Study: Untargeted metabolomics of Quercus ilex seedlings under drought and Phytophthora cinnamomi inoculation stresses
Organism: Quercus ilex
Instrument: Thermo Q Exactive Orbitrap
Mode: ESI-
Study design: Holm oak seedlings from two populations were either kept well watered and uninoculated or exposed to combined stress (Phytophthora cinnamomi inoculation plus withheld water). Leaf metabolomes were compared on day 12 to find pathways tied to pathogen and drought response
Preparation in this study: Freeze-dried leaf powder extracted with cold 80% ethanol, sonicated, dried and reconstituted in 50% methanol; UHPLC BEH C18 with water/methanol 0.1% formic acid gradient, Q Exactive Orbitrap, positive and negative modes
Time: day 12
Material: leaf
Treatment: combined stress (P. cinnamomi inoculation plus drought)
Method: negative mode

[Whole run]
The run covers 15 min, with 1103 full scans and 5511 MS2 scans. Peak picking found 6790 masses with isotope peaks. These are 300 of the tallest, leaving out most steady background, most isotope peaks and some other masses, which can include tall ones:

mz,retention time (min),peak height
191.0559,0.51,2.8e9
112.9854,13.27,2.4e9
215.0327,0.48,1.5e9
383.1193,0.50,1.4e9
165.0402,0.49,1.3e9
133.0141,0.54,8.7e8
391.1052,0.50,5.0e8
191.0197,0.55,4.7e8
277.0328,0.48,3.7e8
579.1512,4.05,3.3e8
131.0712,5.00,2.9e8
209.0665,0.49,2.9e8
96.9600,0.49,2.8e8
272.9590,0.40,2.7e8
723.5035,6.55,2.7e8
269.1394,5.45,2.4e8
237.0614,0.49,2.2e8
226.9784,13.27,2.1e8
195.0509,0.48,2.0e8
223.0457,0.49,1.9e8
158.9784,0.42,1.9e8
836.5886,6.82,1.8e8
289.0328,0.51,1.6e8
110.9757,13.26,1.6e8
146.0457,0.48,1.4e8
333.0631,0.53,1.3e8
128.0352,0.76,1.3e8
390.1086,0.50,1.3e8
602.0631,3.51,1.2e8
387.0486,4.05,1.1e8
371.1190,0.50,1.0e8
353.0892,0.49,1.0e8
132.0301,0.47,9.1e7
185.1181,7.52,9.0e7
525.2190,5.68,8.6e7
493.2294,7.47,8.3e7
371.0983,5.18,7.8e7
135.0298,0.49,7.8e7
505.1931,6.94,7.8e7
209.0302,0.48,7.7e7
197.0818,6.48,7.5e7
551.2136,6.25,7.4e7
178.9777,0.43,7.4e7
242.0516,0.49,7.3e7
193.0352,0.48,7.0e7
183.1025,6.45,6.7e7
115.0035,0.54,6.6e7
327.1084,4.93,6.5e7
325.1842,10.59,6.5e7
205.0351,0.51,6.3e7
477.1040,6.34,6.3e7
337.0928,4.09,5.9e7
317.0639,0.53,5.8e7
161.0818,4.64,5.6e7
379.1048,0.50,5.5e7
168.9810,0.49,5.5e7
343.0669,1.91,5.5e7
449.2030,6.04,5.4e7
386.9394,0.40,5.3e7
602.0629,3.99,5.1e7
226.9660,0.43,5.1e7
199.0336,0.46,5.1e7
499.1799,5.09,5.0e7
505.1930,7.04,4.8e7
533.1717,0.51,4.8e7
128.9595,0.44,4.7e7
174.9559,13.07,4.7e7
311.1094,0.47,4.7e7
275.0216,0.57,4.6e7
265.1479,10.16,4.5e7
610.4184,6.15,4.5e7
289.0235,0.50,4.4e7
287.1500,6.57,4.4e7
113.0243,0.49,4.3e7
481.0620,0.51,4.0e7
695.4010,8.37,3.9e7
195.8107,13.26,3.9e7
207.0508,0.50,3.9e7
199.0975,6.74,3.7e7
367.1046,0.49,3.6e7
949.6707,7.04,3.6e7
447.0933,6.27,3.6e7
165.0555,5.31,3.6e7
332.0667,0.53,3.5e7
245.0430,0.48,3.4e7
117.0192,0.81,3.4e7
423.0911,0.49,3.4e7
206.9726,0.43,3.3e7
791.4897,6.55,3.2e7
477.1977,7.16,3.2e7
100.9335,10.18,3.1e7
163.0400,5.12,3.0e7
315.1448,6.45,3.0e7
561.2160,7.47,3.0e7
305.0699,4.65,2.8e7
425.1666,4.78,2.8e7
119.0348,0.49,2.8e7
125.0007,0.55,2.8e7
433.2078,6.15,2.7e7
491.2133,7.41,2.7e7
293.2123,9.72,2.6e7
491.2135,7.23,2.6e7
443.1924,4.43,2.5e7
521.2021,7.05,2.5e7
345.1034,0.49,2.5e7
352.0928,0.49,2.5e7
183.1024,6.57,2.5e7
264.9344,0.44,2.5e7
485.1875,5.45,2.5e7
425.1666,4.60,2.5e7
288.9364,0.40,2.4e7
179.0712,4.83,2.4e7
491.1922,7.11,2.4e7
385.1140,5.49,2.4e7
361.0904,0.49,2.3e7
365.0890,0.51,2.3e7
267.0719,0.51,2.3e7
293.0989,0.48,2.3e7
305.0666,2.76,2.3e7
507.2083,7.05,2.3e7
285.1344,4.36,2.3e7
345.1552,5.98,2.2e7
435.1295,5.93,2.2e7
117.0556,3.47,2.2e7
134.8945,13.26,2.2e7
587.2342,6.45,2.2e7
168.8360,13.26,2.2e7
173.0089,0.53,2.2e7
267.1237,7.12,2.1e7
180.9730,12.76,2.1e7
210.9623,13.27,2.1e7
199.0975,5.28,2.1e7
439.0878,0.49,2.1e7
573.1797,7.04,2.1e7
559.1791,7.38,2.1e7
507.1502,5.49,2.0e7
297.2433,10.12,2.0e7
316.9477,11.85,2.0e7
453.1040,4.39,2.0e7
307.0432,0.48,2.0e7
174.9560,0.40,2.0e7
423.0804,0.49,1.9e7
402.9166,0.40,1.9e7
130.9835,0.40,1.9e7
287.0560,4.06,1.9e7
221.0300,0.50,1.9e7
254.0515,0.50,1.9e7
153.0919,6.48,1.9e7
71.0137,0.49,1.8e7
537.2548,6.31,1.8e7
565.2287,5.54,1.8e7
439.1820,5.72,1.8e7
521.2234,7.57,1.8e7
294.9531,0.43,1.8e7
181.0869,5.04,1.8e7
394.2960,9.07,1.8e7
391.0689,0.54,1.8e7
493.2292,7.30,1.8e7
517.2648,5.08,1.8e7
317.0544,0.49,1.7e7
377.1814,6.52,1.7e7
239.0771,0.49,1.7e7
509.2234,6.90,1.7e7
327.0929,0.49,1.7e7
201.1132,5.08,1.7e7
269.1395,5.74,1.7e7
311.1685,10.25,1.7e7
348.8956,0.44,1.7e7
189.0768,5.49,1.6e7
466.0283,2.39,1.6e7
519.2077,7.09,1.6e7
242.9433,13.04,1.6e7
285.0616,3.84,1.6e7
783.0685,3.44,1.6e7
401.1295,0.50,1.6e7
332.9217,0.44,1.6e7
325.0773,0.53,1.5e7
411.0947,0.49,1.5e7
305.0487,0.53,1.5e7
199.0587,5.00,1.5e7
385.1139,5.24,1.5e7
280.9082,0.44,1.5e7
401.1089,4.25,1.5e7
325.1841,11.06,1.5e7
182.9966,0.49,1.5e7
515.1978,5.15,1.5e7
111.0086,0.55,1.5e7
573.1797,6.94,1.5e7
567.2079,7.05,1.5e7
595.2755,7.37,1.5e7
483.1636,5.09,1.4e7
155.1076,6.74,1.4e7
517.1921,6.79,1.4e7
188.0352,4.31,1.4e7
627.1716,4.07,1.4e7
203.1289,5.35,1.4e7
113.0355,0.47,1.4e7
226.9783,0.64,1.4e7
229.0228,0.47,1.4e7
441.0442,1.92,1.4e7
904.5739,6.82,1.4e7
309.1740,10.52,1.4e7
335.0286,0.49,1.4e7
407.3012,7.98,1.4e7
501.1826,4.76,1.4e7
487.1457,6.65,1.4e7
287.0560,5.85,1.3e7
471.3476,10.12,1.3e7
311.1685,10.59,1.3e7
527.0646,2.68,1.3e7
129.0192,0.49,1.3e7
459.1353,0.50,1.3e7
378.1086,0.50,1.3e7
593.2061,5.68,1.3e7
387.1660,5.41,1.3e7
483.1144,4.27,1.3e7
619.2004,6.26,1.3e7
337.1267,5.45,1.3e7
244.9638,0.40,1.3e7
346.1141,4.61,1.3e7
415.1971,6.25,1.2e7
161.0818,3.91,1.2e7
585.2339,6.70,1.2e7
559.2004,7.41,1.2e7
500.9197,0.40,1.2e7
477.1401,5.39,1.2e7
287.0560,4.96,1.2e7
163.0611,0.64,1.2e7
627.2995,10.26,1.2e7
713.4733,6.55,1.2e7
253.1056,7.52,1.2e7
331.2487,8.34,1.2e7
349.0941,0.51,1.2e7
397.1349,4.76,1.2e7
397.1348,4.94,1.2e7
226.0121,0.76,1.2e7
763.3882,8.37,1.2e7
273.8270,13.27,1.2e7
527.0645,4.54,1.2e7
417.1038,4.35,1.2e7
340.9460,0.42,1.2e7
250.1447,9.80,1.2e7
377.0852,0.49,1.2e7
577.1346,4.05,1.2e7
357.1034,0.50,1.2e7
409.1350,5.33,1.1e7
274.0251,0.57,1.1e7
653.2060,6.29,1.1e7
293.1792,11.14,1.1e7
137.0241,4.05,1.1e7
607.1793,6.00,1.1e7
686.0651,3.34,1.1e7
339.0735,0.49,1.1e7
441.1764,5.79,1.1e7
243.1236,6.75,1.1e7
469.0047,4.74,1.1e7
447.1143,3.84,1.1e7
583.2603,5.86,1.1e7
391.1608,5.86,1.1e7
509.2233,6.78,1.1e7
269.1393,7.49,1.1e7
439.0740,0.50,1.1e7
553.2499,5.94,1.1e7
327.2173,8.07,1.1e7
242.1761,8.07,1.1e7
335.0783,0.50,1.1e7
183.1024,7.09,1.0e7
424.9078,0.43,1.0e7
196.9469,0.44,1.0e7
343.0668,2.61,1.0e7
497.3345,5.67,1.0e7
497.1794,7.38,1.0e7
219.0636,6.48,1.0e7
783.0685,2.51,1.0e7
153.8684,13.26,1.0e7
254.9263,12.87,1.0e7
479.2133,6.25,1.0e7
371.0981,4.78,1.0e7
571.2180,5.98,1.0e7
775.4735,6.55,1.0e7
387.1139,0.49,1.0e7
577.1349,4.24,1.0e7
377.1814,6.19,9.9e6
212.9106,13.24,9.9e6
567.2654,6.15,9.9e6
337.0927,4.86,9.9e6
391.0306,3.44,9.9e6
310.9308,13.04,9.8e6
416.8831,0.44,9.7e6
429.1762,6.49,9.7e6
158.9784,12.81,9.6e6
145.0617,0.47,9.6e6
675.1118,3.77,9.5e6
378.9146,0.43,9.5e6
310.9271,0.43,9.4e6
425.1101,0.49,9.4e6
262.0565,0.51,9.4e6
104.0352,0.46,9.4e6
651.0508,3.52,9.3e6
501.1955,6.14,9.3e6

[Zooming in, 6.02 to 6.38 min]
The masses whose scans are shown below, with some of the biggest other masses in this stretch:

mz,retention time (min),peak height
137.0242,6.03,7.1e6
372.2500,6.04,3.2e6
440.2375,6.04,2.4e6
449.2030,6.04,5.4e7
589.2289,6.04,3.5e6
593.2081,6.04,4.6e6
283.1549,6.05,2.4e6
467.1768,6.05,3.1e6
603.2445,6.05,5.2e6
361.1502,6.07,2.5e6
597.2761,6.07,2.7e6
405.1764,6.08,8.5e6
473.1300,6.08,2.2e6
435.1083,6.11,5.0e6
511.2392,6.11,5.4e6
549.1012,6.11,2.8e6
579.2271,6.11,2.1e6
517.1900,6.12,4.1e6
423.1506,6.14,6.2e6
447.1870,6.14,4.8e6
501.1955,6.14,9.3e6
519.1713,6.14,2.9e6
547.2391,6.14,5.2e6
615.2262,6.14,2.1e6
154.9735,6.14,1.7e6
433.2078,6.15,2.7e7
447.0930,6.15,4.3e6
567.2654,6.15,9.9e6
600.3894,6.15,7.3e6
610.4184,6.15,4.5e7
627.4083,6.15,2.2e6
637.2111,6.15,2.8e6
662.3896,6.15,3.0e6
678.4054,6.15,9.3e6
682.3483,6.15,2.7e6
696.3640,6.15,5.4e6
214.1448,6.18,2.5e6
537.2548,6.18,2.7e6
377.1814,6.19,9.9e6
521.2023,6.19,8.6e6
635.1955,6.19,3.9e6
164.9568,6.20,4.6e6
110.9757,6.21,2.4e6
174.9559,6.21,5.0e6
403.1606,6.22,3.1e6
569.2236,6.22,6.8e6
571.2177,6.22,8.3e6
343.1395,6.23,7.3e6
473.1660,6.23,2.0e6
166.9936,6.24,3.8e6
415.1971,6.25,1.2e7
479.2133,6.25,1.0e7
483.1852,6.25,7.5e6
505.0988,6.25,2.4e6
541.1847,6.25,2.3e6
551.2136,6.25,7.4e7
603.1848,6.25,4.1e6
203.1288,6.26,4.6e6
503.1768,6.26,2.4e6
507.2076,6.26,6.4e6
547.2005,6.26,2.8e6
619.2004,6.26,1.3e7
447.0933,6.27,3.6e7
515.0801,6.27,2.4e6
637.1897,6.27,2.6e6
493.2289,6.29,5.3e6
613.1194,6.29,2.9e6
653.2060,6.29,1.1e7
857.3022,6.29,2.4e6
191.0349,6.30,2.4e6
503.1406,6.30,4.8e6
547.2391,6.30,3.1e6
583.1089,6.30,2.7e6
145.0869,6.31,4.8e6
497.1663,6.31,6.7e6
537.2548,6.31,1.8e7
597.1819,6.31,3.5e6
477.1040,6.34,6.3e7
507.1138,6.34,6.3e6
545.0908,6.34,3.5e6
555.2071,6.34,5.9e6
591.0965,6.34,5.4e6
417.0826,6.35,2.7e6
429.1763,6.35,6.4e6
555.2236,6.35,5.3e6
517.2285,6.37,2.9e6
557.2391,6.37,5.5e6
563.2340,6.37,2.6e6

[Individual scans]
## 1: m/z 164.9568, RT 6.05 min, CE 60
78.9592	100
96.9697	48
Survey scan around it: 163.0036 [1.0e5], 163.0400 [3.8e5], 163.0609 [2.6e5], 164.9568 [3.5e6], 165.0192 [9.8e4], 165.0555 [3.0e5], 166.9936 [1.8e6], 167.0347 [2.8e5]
Ion formula probably CH3NaO6P-. Another ion of the same compound would help confirm this.
Assigned peaks:
- 96.9697 H2O4P- loss of CHNaO2
- 78.9592 O3P- loss of CH3NaO3

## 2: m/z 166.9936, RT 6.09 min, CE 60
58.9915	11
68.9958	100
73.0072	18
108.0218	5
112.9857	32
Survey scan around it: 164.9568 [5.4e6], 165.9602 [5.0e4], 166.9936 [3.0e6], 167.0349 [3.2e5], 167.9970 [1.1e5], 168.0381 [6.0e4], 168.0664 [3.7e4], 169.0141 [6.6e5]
[M-H]- of C3H2F6O, probably Hexafluoro-2-propanol, OC(C(F)(F)F)C(F)(F)F.
Chance of each structure for C3H2F6O [M-H]-:
- Hexafluoro-2-propanol, OC(C(F)(F)F)C(F)(F)F (0.72)
- not listed (0.28)
Assigned peaks:
- 68.9958 CF3- loss of C2HF3O

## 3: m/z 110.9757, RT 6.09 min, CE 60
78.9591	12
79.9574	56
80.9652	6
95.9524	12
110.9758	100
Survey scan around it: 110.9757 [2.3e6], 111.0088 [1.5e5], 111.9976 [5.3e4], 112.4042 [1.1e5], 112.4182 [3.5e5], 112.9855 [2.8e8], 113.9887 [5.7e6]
Reads as magnesium adduct ion (MgC3H3OS-).

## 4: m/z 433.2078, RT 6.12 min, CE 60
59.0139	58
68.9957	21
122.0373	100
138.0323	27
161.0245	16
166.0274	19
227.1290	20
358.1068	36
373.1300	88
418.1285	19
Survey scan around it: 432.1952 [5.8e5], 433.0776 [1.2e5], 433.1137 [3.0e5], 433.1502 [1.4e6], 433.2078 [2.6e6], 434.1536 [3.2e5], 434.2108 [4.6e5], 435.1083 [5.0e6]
Likely metal adduct ion.

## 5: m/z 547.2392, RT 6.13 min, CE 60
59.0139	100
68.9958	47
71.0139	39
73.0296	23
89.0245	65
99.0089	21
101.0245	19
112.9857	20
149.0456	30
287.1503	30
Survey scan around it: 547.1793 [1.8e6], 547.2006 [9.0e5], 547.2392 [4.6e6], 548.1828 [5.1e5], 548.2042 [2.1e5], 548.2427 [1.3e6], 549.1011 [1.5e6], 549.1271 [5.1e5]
Likely formula C24H38O11 ([M+HCOO]-, ion C25H39O13-).
Chance of each structure for C24H38O11 [M+HCOO]-:
- CC(=O)C=CC1=C(C)CC(OC2OC(COC3OCC(O)(CO)C3O)C(O)C(O)C2O)CC1(C)C (0.35)
- 3-Oxo-alpha-ionol 9-[apiosyl-(1->6)-glucoside], CC1=CC(=O)CC(C)(C)C1C=CC(C)OC1OC(COC2OCC(O)(CO)C2O)C(O)C(O)C1O (0.06)
- Eriojaposide A, CC1=CC(=O)CC(C)(C)C1C=CC(C)OC1OC(COC2OCC(O)C(O)C2O)C(O)C(O)C1O (0.05)
- not listed (0.54)
Assigned peaks:
- 287.1503 C14H23O6-
- 149.0456 C5H9O5-
- 101.0245 C4H5O3-
- 99.0089 C4H3O3-
- 89.0245 C3H5O3-
- 73.0296 C3H5O2-
- 71.0139 C3H3O2-
- 59.0139 C2H3O2-

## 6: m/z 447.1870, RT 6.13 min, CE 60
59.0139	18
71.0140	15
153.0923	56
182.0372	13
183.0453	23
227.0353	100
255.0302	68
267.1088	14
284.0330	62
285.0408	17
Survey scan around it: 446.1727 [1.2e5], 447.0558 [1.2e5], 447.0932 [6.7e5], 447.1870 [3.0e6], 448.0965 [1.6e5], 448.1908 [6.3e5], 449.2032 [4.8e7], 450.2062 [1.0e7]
Ion formula probably C20H31O11-.
Assigned peaks:
- 267.1088 C10H19O8- loss of C10H12O3
- 227.0353 C13H7O4-
- 183.0453 C12H7O2-
- 153.0923 C9H13O2-
- 71.0140 C3H3O2-
- 59.0139 C2H3O2-

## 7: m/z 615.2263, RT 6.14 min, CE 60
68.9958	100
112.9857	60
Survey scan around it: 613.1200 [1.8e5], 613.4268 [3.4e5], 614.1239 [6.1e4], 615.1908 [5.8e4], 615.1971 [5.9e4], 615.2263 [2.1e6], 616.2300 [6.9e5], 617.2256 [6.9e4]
Elutes with scan 5, and the two masses fit one molecule, C24H38O11, as [M+HCOO]- there and [M+HCOO+HCOONa]- here. That would make the ion C26H40NaO15-.
Assigned peaks:
- 112.9857 C2H2NaO4-
- 68.9958 CH2NaO2-

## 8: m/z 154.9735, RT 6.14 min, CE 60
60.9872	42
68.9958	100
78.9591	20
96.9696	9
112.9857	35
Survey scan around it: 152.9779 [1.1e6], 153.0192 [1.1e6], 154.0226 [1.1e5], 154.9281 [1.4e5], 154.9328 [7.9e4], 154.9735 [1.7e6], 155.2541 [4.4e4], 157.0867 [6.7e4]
Likely inorganic or metal-containing ion.

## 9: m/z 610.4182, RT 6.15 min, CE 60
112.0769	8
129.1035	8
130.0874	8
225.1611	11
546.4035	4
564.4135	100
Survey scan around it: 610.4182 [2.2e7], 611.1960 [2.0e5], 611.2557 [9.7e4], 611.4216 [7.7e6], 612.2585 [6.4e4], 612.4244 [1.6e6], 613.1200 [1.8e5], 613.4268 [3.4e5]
Ion formula probably C31H56N5O7-.
Assigned peaks:
- 564.4135 C30H54N5O5- loss of CH2O2
- 546.4035 C30H52N5O4- loss of CH2O2 + H2O
- 225.1611 C12H21N2O2-
- 130.0874 C6H12NO2-
- 129.1035 C6H13N2O-
- 112.0769 C6H10NO-

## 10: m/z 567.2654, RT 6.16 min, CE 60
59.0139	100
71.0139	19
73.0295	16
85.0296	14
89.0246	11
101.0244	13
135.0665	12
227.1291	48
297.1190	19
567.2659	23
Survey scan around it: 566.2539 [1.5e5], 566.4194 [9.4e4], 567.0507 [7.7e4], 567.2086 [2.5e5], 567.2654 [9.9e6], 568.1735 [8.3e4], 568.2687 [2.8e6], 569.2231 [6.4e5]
Composition C25H43O14-; not identified further.
Assigned peaks:
- 567.2659 precursor
- 297.1190 C11H21O9-
- 227.1291 C12H19O4-
- 135.0665 C5H11O4-
- 101.0244 C4H5O3-
- 89.0246 C3H5O3-
- 85.0296 C4H5O2-
- 73.0295 C3H5O2-
- 71.0139 C3H3O2-
- 59.0139 C2H3O2-

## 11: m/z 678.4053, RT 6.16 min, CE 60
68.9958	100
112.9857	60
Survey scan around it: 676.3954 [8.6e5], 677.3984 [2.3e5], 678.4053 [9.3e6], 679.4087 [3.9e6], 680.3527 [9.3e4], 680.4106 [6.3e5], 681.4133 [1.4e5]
Elutes with scan 9, and together they fit one molecule, C30H55N5O5, as [M+HCOO]- there and [M+HCOO+HCOONa]- here. That would make the ion C32H57N5NaO9-.
Assigned peaks:
- 112.9857 C2H2NaO4-
- 68.9958 CH2NaO2-

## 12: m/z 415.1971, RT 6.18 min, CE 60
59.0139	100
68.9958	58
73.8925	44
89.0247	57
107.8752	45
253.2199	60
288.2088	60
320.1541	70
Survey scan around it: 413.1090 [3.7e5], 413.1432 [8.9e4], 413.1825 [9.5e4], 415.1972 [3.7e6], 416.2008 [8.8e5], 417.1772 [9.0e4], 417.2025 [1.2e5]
Ion formula probably C20H31O9-. Much of the strong signal is not assigned to this ion.

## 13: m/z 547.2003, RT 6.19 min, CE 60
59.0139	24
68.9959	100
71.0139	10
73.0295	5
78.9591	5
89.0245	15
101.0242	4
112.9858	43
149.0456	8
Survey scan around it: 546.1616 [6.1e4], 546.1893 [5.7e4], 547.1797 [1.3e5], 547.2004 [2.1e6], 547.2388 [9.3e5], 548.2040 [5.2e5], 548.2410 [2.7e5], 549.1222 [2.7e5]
Composition C22H34F3O12-; not identified further. Another ion of the same compound would help confirm this.
Assigned peaks:
- 149.0456 C5H9O5-
- 112.9858 C2F3O2-
- 101.0242 C4H5O3-
- 89.0245 C3H5O3-
- 73.0295 C3H5O2-
- 71.0139 C3H3O2-
- 68.9959 CF3-
- 59.0139 C2H3O2-

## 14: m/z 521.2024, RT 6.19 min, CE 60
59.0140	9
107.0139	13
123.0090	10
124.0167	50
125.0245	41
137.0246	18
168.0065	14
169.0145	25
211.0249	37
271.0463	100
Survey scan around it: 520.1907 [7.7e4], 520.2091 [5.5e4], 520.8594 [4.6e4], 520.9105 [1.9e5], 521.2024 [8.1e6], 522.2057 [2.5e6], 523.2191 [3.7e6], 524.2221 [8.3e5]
Likely formula C26H34O11 ([M-H]-, ion C26H33O11-).
Chance of each structure for C26H34O11 [M-H]-:
- CC1=CC(=O)CC(C)(C)C1C=CC(C)OC1OC(COC(=O)c2cc(O)c(O)c(O)c2)C(O)C(O)C1O (0.23)
- not listed (0.77)
Assigned peaks:
- 271.0463 C11H11O8-
- 211.0249 C9H7O6-
- 169.0145 C7H5O5-
- 168.0065 C7H4O5-•
- 137.0246 C7H5O3-
- 125.0245 C6H5O3-
- 124.0167 C6H4O3-•
- 59.0140 C2H3O2-

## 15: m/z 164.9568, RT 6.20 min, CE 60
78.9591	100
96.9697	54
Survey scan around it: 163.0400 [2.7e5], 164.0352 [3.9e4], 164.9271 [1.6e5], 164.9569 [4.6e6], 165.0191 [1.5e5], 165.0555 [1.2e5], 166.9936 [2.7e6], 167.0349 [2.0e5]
[M+Na-2H]- of CH5O6P; a weak lead is dihydroxymethyl dihydrogen phosphate, O=P(O)(O)OC(O)O or something close to it. Another ion of the same compound would help confirm this.
Assigned peaks:
- 96.9697 H2O4P- loss of CHNaO2
- 78.9591 O3P- loss of CH3NaO3

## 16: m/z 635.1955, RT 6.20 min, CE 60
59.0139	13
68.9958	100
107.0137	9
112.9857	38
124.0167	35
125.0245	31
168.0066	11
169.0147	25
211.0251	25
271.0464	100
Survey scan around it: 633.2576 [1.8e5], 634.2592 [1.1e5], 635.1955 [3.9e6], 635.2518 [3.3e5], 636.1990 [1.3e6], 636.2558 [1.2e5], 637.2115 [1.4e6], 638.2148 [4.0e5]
Elutes with scan 14, and together they fit one molecule, C26H34O11, as [M-H]- there and [M+CF3COO]- here. That would make the ion C28H34F3O13-.
Assigned peaks:
- 211.0251 C9H7O6-
- 168.0066 C7H4O5-•
- 125.0245 C6H5O3-
- 124.0167 C6H4O3-•
- 112.9857 C2F3O2-
- 68.9958 CF3-
- 59.0139 C2H3O2-

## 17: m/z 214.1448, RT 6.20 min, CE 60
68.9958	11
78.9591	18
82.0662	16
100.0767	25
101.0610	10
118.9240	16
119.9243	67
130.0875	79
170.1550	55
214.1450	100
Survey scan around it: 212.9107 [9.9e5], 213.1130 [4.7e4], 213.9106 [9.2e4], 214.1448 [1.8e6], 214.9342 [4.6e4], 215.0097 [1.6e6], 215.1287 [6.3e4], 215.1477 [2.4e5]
Likely formula C11H21NO3 ([M-H]-, ion C11H20NO3-).
Chance of each structure for C11H21NO3 [M-H]-:
- 6-(3-methylbutanoylamino)hexanoic acid, CC(C)CC(=O)NCCCCCC(=O)O (0.14)
- 6-(pentanoylamino)hexanoic acid, CCCCC(=O)NCCCCCC(=O)O (0.12)
- 4-methyl-2-(pentanoylamino)pentanoic acid, CCCCC(=O)NC(CC(C)C)C(=O)O (in silico) (0.09)
- 4-methyl-2-(2-methylbutanoylamino)pentanoic acid, CCC(C)C(=O)NC(CC(C)C)C(=O)O (0.07)
- not listed (0.58)
Assigned peaks:
- 214.1450 precursor
- 170.1550 C10H20NO- loss of CO2
- 130.0875 C6H12NO2- loss of C5H8O
- 101.0610 C5H9O2- loss of C6H11NO
- 100.0767 C5H10NO- loss of C6H10O2
- 82.0662 C5H8N- loss of C6H12O3

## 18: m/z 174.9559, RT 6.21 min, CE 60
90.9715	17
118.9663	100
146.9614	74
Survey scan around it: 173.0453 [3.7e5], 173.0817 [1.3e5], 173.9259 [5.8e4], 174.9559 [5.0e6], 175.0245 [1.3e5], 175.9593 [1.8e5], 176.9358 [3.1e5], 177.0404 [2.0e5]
Reads as calcium adduct ion (CaC3H3O6-).

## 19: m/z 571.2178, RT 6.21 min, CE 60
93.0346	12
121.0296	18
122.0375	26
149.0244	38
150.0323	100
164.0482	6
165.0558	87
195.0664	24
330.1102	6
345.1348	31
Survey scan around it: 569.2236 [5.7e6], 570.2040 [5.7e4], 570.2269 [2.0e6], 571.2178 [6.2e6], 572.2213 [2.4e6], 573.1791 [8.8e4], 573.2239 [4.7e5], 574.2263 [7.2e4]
Likely formula C30H36O11 ([M-H]-, ion C30H35O11-).
Assigned peaks:
- 345.1348 C19H21O6-
- 195.0664 C10H11O4-
- 165.0558 C9H9O3-
- 150.0323 C8H6O3-•
- 149.0244 C8H5O3-
- 122.0375 C7H6O2-•
- 121.0296 C7H5O2-
- 93.0346 C6H5O-

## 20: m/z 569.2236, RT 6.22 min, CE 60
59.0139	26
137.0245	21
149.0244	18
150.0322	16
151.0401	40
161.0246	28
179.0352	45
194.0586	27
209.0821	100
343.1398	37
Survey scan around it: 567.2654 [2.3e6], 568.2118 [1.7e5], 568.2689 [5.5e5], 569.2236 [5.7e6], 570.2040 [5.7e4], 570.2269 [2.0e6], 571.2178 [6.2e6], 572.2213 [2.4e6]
Composition C27H37O13-; not identified further.
Assigned peaks:
- 343.1398 C16H23O8-
- 209.0821 C11H13O4-
- 194.0586 C10H10O4-•
- 179.0352 C9H7O4-
- 161.0246 C9H5O3-
- 151.0401 C8H7O3-
- 150.0322 C8H6O3-•
- 149.0244 C8H5O3-
- 137.0245 C7H5O3-
- 59.0139 C2H3O2-

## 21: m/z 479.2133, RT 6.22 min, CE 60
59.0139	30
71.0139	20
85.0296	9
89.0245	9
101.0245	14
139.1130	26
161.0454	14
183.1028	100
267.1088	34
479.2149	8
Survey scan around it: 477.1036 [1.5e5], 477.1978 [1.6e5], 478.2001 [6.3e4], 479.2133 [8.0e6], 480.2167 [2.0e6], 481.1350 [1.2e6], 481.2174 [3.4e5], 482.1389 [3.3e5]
Composition C21H35O12-; not identified further.
Assigned peaks:
- 479.2149 precursor
- 267.1088 C10H19O8-
- 183.1028 C10H15O3-
- 161.0454 C6H9O5-
- 139.1130 C9H15O-
- 101.0245 C4H5O3-
- 89.0245 C3H5O3-
- 85.0296 C4H5O2-
- 71.0139 C3H3O2-
- 59.0139 C2H3O2-

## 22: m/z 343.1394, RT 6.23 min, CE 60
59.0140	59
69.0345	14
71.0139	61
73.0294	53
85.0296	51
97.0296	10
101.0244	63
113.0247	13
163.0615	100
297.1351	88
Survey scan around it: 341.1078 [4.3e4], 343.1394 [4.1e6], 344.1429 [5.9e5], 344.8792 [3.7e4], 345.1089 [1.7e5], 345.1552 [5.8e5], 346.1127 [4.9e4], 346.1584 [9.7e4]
Comes out with scan 20, which has this ion among its fragments, so it may be a piece formed before the scan. Without that clue: Composition C16H23O8-; not identified further.
Assigned peaks:
- 297.1351 C15H21O6- loss of CH2O2
- 163.0615 C6H11O5- loss of C10H12O3
- 113.0247 C5H5O3-
- 101.0244 C4H5O3-
- 97.0296 C5H5O2-
- 85.0296 C4H5O2-
- 73.0294 C3H5O2-
- 71.0139 C3H3O2-
- 69.0345 C4H5O-
- 59.0140 C2H3O2-

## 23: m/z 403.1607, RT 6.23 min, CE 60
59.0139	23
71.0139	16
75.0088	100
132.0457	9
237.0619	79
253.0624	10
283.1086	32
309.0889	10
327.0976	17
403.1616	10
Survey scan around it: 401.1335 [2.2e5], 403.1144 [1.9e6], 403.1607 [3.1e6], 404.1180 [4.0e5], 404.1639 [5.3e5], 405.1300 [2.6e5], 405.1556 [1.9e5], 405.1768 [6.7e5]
Likely formula C18H28O10 ([M-H]-, ion C18H27O10-).
Assigned peaks:
- 403.1616 precursor
- 237.0619 C8H13O8- loss of C10H14O2
- 75.0088 C2H3O3-
- 71.0139 C3H3O2-
- 59.0139 C2H3O2-

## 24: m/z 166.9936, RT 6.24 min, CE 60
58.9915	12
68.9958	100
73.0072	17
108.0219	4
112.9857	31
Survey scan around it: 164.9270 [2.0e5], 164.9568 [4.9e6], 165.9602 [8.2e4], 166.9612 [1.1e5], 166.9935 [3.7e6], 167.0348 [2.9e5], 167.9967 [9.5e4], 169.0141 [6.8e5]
[M-H]- of C3H2F6O, probably Hexafluoro-2-propanol, OC(C(F)(F)F)C(F)(F)F.
Chance of each structure for C3H2F6O [M-H]-:
- Hexafluoro-2-propanol, OC(C(F)(F)F)C(F)(F)F (0.72)
- not listed (0.28)
Assigned peaks:
- 68.9958 CF3- loss of C2HF3O

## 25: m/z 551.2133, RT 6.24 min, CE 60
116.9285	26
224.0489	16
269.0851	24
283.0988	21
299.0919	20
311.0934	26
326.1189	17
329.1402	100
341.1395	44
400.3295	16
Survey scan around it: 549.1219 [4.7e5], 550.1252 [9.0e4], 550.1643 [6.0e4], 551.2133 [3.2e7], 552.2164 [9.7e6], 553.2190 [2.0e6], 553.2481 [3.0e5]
Composition C27H35O12-; not identified further.
Assigned peaks:
- 341.1395 C20H21O5-
- 329.1402 C19H21O5-
- 311.0934 C18H15O5-
- 299.0919 C17H15O5-
- 224.0489 C14H8O3-•

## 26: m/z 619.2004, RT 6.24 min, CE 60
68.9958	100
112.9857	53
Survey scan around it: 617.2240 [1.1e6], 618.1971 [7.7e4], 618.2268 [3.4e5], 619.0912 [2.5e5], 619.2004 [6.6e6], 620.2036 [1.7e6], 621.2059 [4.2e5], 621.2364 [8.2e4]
Comes out with scan 25, and the two masses fit one molecule, C26H34O10, as [M+HCOO]- there and [M+HCOO+HCOONa]- here. So this ion is probably C28H36NaO14-.
Assigned peaks:
- 112.9857 C2H2NaO4-
- 68.9958 CH2NaO2-

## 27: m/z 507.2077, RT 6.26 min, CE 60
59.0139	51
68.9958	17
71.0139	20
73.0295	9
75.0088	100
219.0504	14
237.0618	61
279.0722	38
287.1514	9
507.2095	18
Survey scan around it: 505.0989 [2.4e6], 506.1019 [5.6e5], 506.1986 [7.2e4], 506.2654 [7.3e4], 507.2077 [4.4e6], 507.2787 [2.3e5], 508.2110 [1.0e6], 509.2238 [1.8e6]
Ion formula probably C22H35O13-.
Assigned peaks:
- 507.2095 precursor
- 279.0722 C10H15O9-
- 237.0618 C8H13O8-
- 219.0504 C8H11O7-
- 75.0088 C2H3O3-
- 73.0295 C3H5O2-
- 71.0139 C3H3O2-
- 59.0139 C2H3O2-

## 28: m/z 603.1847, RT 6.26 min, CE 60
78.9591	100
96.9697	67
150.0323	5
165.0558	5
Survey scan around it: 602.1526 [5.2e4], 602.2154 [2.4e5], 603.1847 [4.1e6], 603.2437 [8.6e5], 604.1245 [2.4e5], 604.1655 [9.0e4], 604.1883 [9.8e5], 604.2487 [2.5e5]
Ion C26H36O14P-; neutral C26H37O14P, RDBE 9; structure open.
Assigned peaks:
- 165.0558 C9H9O3-
- 96.9697 H2O4P-
- 78.9591 O3P-

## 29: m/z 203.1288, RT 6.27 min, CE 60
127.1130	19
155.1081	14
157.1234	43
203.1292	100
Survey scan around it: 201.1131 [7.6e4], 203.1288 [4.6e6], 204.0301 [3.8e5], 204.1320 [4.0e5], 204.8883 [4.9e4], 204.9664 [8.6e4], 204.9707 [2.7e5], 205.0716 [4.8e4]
Composition C10H19O4-; not identified further.
Assigned peaks:
- 203.1292 precursor
- 157.1234 C9H17O2- loss of CH2O2
- 155.1081 C9H15O2- loss of CH4O2
- 127.1130 C8H15O- loss of C2H4O3

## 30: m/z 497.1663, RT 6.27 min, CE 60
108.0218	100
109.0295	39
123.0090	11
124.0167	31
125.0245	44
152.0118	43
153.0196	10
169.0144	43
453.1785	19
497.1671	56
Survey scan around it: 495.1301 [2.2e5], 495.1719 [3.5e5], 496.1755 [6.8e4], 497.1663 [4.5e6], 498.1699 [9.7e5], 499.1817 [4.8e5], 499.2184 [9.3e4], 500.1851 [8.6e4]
Likely formula C23H30O12 ([M-H]-, ion C23H29O12-).
Assigned peaks:
- 497.1671 precursor
- 169.0144 C7H5O5-
- 153.0196 C7H5O4-
- 152.0118 C7H4O4-•
- 125.0245 C6H5O3-
- 124.0167 C6H4O3-•
- 109.0295 C6H5O2-
- 108.0218 C6H4O2-•

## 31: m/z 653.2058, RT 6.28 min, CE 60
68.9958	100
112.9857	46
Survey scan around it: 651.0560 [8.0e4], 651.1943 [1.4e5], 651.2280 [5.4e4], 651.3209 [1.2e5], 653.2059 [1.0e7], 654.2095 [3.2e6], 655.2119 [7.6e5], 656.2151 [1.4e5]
Composition C28H36F3O14-; not identified further. Another ion of the same compound would help confirm this.
Assigned peaks:
- 112.9857 C2F3O2-
- 68.9958 CF3-

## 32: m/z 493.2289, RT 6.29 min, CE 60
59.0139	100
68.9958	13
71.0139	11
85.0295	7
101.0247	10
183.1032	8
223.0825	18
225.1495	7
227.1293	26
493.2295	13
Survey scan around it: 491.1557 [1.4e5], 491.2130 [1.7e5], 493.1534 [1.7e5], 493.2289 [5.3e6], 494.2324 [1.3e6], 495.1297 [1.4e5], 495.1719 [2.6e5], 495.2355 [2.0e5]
Composition C22H37O12-; not identified further.
Assigned peaks:
- 493.2295 precursor
- 227.1293 C12H19O4-
- 225.1495 C13H21O3-
- 223.0825 C8H15O7-
- 183.1032 C10H15O3-
- 101.0247 C4H5O3-
- 85.0295 C4H5O2-
- 71.0139 C3H3O2-
- 59.0139 C2H3O2-

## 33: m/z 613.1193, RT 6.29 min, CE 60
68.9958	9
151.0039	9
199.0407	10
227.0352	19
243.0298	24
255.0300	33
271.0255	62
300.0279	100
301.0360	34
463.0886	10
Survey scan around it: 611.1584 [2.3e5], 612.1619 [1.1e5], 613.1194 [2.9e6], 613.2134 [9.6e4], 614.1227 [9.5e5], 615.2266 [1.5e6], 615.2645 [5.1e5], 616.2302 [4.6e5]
Likely formula C29H26O15 ([M-H]-, ion C29H25O15-). Class: Flavonoids.
Chance of each structure for C29H26O15 [M-H]-:
- COc1cc(C(=O)OCC2OC(Oc3c(-c4ccc(O)c(O)c4)oc4cc(O)cc(O)c4c3=O)C(O)C(O)C2O)ccc1O (in silico) (0.08)
- COc1cc(C(=O)OC2C(Oc3c(-c4ccc(O)c(O)c4)oc4cc(O)cc(O)c4c3=O)OC(CO)C(O)C2O)ccc1O (in silico) (0.03)
- not listed (0.89)
Assigned peaks:
- 463.0886 C21H19O12- loss of C8H6O3
- 301.0360 C15H9O7-
- 300.0279 C15H8O7-•
- 243.0298 C13H7O5-
- 227.0352 C13H7O4-
- 199.0407 C12H7O3-

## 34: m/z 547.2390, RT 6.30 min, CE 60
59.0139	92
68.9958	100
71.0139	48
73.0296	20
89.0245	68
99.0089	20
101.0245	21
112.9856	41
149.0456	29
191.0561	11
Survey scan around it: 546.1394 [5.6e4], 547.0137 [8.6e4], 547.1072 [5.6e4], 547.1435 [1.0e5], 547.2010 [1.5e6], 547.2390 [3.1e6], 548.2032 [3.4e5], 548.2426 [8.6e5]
Composition C25H39O13-; not identified further.
Assigned peaks:
- 191.0561 C7H11O6-
- 149.0456 C5H9O5-
- 101.0245 C4H5O3-
- 99.0089 C4H3O3-
- 89.0245 C3H5O3-
- 73.0296 C3H5O2-
- 71.0139 C3H3O2-
- 59.0139 C2H3O2-

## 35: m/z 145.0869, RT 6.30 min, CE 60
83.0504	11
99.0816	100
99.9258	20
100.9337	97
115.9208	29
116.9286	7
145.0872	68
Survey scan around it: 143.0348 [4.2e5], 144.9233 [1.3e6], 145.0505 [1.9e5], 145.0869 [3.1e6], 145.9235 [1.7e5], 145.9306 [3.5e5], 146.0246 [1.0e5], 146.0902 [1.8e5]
Neutral losses: CH2O2 to 99.0816. Fragments with one fitting formula: 99.0816 C6H11O-, 83.0504 C5H7O-. No confident formula. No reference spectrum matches.

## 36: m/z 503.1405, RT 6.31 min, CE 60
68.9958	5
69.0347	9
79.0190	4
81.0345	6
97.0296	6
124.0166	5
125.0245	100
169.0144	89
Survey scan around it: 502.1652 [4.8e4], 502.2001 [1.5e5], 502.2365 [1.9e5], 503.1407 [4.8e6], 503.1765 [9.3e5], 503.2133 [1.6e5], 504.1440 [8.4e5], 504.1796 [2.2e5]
Likely formula C21H28O14 ([M-H]-, ion C21H27O14-).
Assigned peaks:
- 169.0144 C7H5O5-
- 125.0245 C6H5O3-
- 97.0296 C5H5O2-
- 81.0345 C5H5O-
- 79.0190 C5H3O-
- 69.0347 C4H5O-

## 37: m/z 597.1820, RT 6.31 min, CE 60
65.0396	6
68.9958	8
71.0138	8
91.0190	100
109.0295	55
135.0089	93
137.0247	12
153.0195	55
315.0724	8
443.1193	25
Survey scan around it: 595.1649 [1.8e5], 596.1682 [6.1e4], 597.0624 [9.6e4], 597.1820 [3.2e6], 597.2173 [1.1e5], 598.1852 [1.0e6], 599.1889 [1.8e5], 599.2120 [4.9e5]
Composition C27H33O15-; not identified further.
Assigned peaks:
- 443.1193 C19H23O12- loss of C8H10O3
- 315.0724 C13H15O9-
- 153.0195 C7H5O4-
- 137.0247 C7H5O3-
- 109.0295 C6H5O2-
- 71.0138 C3H3O2-
- 65.0396 C5H5-

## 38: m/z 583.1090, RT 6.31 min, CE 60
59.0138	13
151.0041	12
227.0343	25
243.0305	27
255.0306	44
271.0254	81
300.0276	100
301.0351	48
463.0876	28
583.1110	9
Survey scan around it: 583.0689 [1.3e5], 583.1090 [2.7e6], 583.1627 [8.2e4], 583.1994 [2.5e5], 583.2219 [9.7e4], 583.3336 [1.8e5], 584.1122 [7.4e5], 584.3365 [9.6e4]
Likely formula C28H24O14 ([M-H]-, ion C28H23O14-).
Chance of each structure for C28H24O14 [M-H]-:
- quercetin 3-(6''-p-hydroxybenzoylgalactoside), O=C(OCC1OC(Oc2c(-c3ccc(O)c(O)c3)oc3cc(O)cc(O)c3c2=O)C(O)C(O)C1O)c1ccc(O)cc1 (0.14)
- O=C(OC1C(Oc2c(-c3ccc(O)c(O)c3)oc3cc(O)cc(O)c3c2=O)OC(CO)C(O)C1O)c1ccc(O)cc1 (in silico) (0.12)
- not listed (0.74)
Assigned peaks:
- 583.1110 precursor
- 463.0876 C21H19O12- loss of C7H4O2
- 301.0351 C15H9O7-
- 300.0276 C15H8O7-•
- 243.0305 C13H7O5-
- 227.0343 C13H7O4-
- 59.0138 C2H3O2-

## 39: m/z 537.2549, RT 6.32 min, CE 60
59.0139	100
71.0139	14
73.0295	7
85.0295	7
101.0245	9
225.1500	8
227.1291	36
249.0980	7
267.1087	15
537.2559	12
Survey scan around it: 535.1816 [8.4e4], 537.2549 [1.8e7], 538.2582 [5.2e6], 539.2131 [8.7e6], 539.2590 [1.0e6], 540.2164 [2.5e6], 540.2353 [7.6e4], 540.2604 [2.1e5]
Composition C24H41O13-; not identified further.
Assigned peaks:
- 537.2559 precursor
- 267.1087 C10H19O8-
- 249.0980 C10H17O7-
- 227.1291 C12H19O4-
- 225.1500 C13H21O3-
- 101.0245 C4H5O3-
- 85.0295 C4H5O2-
- 73.0295 C3H5O2-
- 71.0139 C3H3O2-
- 59.0139 C2H3O2-

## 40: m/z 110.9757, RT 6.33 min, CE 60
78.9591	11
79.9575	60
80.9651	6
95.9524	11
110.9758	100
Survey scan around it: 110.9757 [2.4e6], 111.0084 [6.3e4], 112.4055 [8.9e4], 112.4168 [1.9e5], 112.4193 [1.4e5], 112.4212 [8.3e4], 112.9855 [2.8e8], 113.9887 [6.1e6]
[M-H]- of CH4O4S, probably Methyl bisulfate, COS(=O)(=O)O.
Chance of each structure for CH4O4S [M-H]-:
- Methyl bisulfate, COS(=O)(=O)O (0.81)
- not listed (0.19)
Assigned peaks:
- 110.9758 precursor
- 80.9651 HO3S- loss of CH2O

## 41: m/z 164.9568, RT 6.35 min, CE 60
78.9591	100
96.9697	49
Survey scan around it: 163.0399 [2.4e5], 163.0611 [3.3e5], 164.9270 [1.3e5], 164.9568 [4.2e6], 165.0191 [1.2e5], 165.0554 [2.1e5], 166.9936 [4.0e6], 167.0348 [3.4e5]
Likely formula CH5O6P ([M+Na-2H]-, ion CH3NaO6P-). Another ion of the same compound would help confirm this.
Assigned peaks:
- 96.9697 H2O4P- loss of CHNaO2
- 78.9591 O3P- loss of CH3NaO3

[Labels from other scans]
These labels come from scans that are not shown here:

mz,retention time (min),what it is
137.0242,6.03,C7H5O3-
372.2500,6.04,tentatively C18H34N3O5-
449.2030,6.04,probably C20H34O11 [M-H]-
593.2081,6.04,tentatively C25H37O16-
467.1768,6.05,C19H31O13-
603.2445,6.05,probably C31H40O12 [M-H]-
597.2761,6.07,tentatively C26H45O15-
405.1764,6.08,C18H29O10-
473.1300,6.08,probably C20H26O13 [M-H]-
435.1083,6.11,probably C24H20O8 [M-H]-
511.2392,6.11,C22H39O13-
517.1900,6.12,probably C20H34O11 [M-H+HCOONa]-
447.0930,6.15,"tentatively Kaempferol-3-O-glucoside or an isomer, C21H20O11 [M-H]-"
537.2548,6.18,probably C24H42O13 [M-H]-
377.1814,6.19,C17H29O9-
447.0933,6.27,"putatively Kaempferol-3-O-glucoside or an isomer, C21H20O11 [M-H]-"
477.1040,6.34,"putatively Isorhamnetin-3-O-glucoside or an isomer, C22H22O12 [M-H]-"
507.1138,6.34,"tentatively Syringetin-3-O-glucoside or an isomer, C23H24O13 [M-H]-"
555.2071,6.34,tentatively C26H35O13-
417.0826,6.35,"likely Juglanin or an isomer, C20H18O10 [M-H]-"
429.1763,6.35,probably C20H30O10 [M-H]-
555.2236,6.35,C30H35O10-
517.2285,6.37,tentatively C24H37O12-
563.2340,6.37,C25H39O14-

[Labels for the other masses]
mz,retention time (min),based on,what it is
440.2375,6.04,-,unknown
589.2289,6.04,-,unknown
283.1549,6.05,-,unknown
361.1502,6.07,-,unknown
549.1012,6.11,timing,probably [M+CF3COO]- of the molecule that gives 435.1083 (C24H20O8)
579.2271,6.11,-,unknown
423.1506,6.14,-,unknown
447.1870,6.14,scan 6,tentatively C20H31O11-
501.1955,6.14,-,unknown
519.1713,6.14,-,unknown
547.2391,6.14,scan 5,probably C24H38O11 [M+HCOO]-
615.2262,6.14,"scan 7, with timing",probably [M+HCOO+HCOONa]- of the molecule that gives 547.2391 (C24H38O11)
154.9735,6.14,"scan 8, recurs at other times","probably an inorganic or metal-containing ion (perhaps background, or a peak's tail)"
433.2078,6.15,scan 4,probably a metal adduct ion
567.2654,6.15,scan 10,C25H43O14-
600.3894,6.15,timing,probably [M+Cl]- of the molecule that gives 610.4184 (tentatively C30H55N5O5)
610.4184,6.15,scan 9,"tentatively C31H56N5O7-, which with 600.3894, 627.4083 and 678.4054 fits [M+HCOO]- of C30H55N5O5"
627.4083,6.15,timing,probably [M+NO3]- of the molecule that gives 610.4184 (tentatively C30H55N5O5)
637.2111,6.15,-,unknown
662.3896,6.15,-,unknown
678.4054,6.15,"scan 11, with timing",probably [M+HCOO+HCOONa]- of the molecule that gives 610.4184 (tentatively C30H55N5O5)
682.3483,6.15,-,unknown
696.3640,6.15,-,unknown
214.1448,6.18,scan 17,probably C11H21NO3 [M-H]-
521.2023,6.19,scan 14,probably C26H34O11 [M-H]-
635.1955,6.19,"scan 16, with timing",probably [M+CF3COO]- of the molecule that gives 521.2023 (C26H34O11)
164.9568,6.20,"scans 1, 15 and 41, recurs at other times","tentatively dihydroxymethyl dihydrogen phosphate or an isomer, CH5O6P [M+Na-2H]- (perhaps background, or a peak's tail)"
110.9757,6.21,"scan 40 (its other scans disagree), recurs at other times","likely Methyl bisulfate, CH4O4S [M-H]- (perhaps background, or a peak's tail)"
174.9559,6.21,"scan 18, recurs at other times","probably a calcium adduct ion (perhaps background, or a peak's tail)"
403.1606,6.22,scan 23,probably C18H28O10 [M-H]-
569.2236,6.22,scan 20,C27H37O13-
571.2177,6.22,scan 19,probably C30H36O11 [M-H]-
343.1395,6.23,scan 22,C16H23O8-
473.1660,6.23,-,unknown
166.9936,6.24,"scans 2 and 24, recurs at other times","likely Hexafluoro-2-propanol, C3H2F6O [M-H]- (perhaps background, or a peak's tail)"
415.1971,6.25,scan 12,tentatively C20H31O9- (the spectrum may be mixed)
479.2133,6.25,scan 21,C21H35O12-
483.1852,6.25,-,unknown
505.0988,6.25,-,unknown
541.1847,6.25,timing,probably [M+Cl]- of the molecule that gives 551.2136 (C26H34O10)
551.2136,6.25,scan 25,"C27H35O12-, which with 541.1847 and 619.2004 fits [M+HCOO]- of C26H34O10"
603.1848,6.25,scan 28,C26H36O14P-
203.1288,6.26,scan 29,C10H19O4-
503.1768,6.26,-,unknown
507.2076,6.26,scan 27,tentatively C22H35O13-
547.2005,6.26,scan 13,probably C22H34F3O12-
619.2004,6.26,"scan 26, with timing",probably [M+HCOO+HCOONa]- of the molecule that gives 551.2136 (C26H34O10)
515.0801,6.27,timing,probably [M-H+HCOONa]- of the molecule that gives 447.0933 (putatively Kaempferol-3-O-glucoside or an isomer)
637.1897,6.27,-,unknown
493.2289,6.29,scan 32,C22H37O12-
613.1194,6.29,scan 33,probably C29H26O15 [M-H]-
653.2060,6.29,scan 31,probably C28H36F3O14-
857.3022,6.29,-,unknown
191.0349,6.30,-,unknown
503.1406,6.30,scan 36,probably C21H28O14 [M-H]-
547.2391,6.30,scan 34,C25H39O13-
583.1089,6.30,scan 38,probably C28H24O14 [M-H]-
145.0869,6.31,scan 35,unknown
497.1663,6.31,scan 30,probably C23H30O12 [M-H]-
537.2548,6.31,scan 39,C24H41O13-
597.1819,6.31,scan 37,C27H33O15-
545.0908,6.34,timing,probably [M-H+HCOONa]- of the molecule that gives 477.1040 (putatively Isorhamnetin-3-O-glucoside or an isomer)
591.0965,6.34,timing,probably [M+CF3COO]- of the molecule that gives 477.1040 (putatively Isorhamnetin-3-O-glucoside or an isomer)
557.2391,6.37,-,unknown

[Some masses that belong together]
- At 6.11 min, 2 masses probably come from one molecule, C24H20O8: 435.1083 [M-H]- and 549.1012 [M+CF3COO]-.
- At 6.14 min, 2 masses probably come from one molecule, C24H38O11: 547.2391 [M+HCOO]- and 615.2262 [M+HCOO+HCOONa]-.
- At 6.15 min, 4 masses probably come from one molecule, C30H55N5O5: 610.4184 [M+HCOO]-, 600.3894 [M+Cl]-, 627.4083 [M+NO3]- and 678.4054 [M+HCOO+HCOONa]-.
- At 6.19 min, 2 masses probably come from one molecule, C26H34O11: 521.2023 [M-H]- and 635.1955 [M+CF3COO]-.
- At 6.25 min, 3 masses probably come from one molecule, C26H34O10: 551.2136 [M+HCOO]-, 541.1847 [M+Cl]- and 619.2004 [M+HCOO+HCOONa]-.
- At 6.27 min, 2 masses probably come from one molecule, putatively Kaempferol-3-O-glucoside or an isomer (C21H20O11): 447.0933 [M-H]- and 515.0801 [M-H+HCOONa]-.
- At 6.34 min, 3 masses probably come from one molecule, putatively Isorhamnetin-3-O-glucoside or an isomer (C22H22O12): 477.1040 [M-H]-, 545.0908 [M-H+HCOONa]- and 591.0965 [M+CF3COO]-.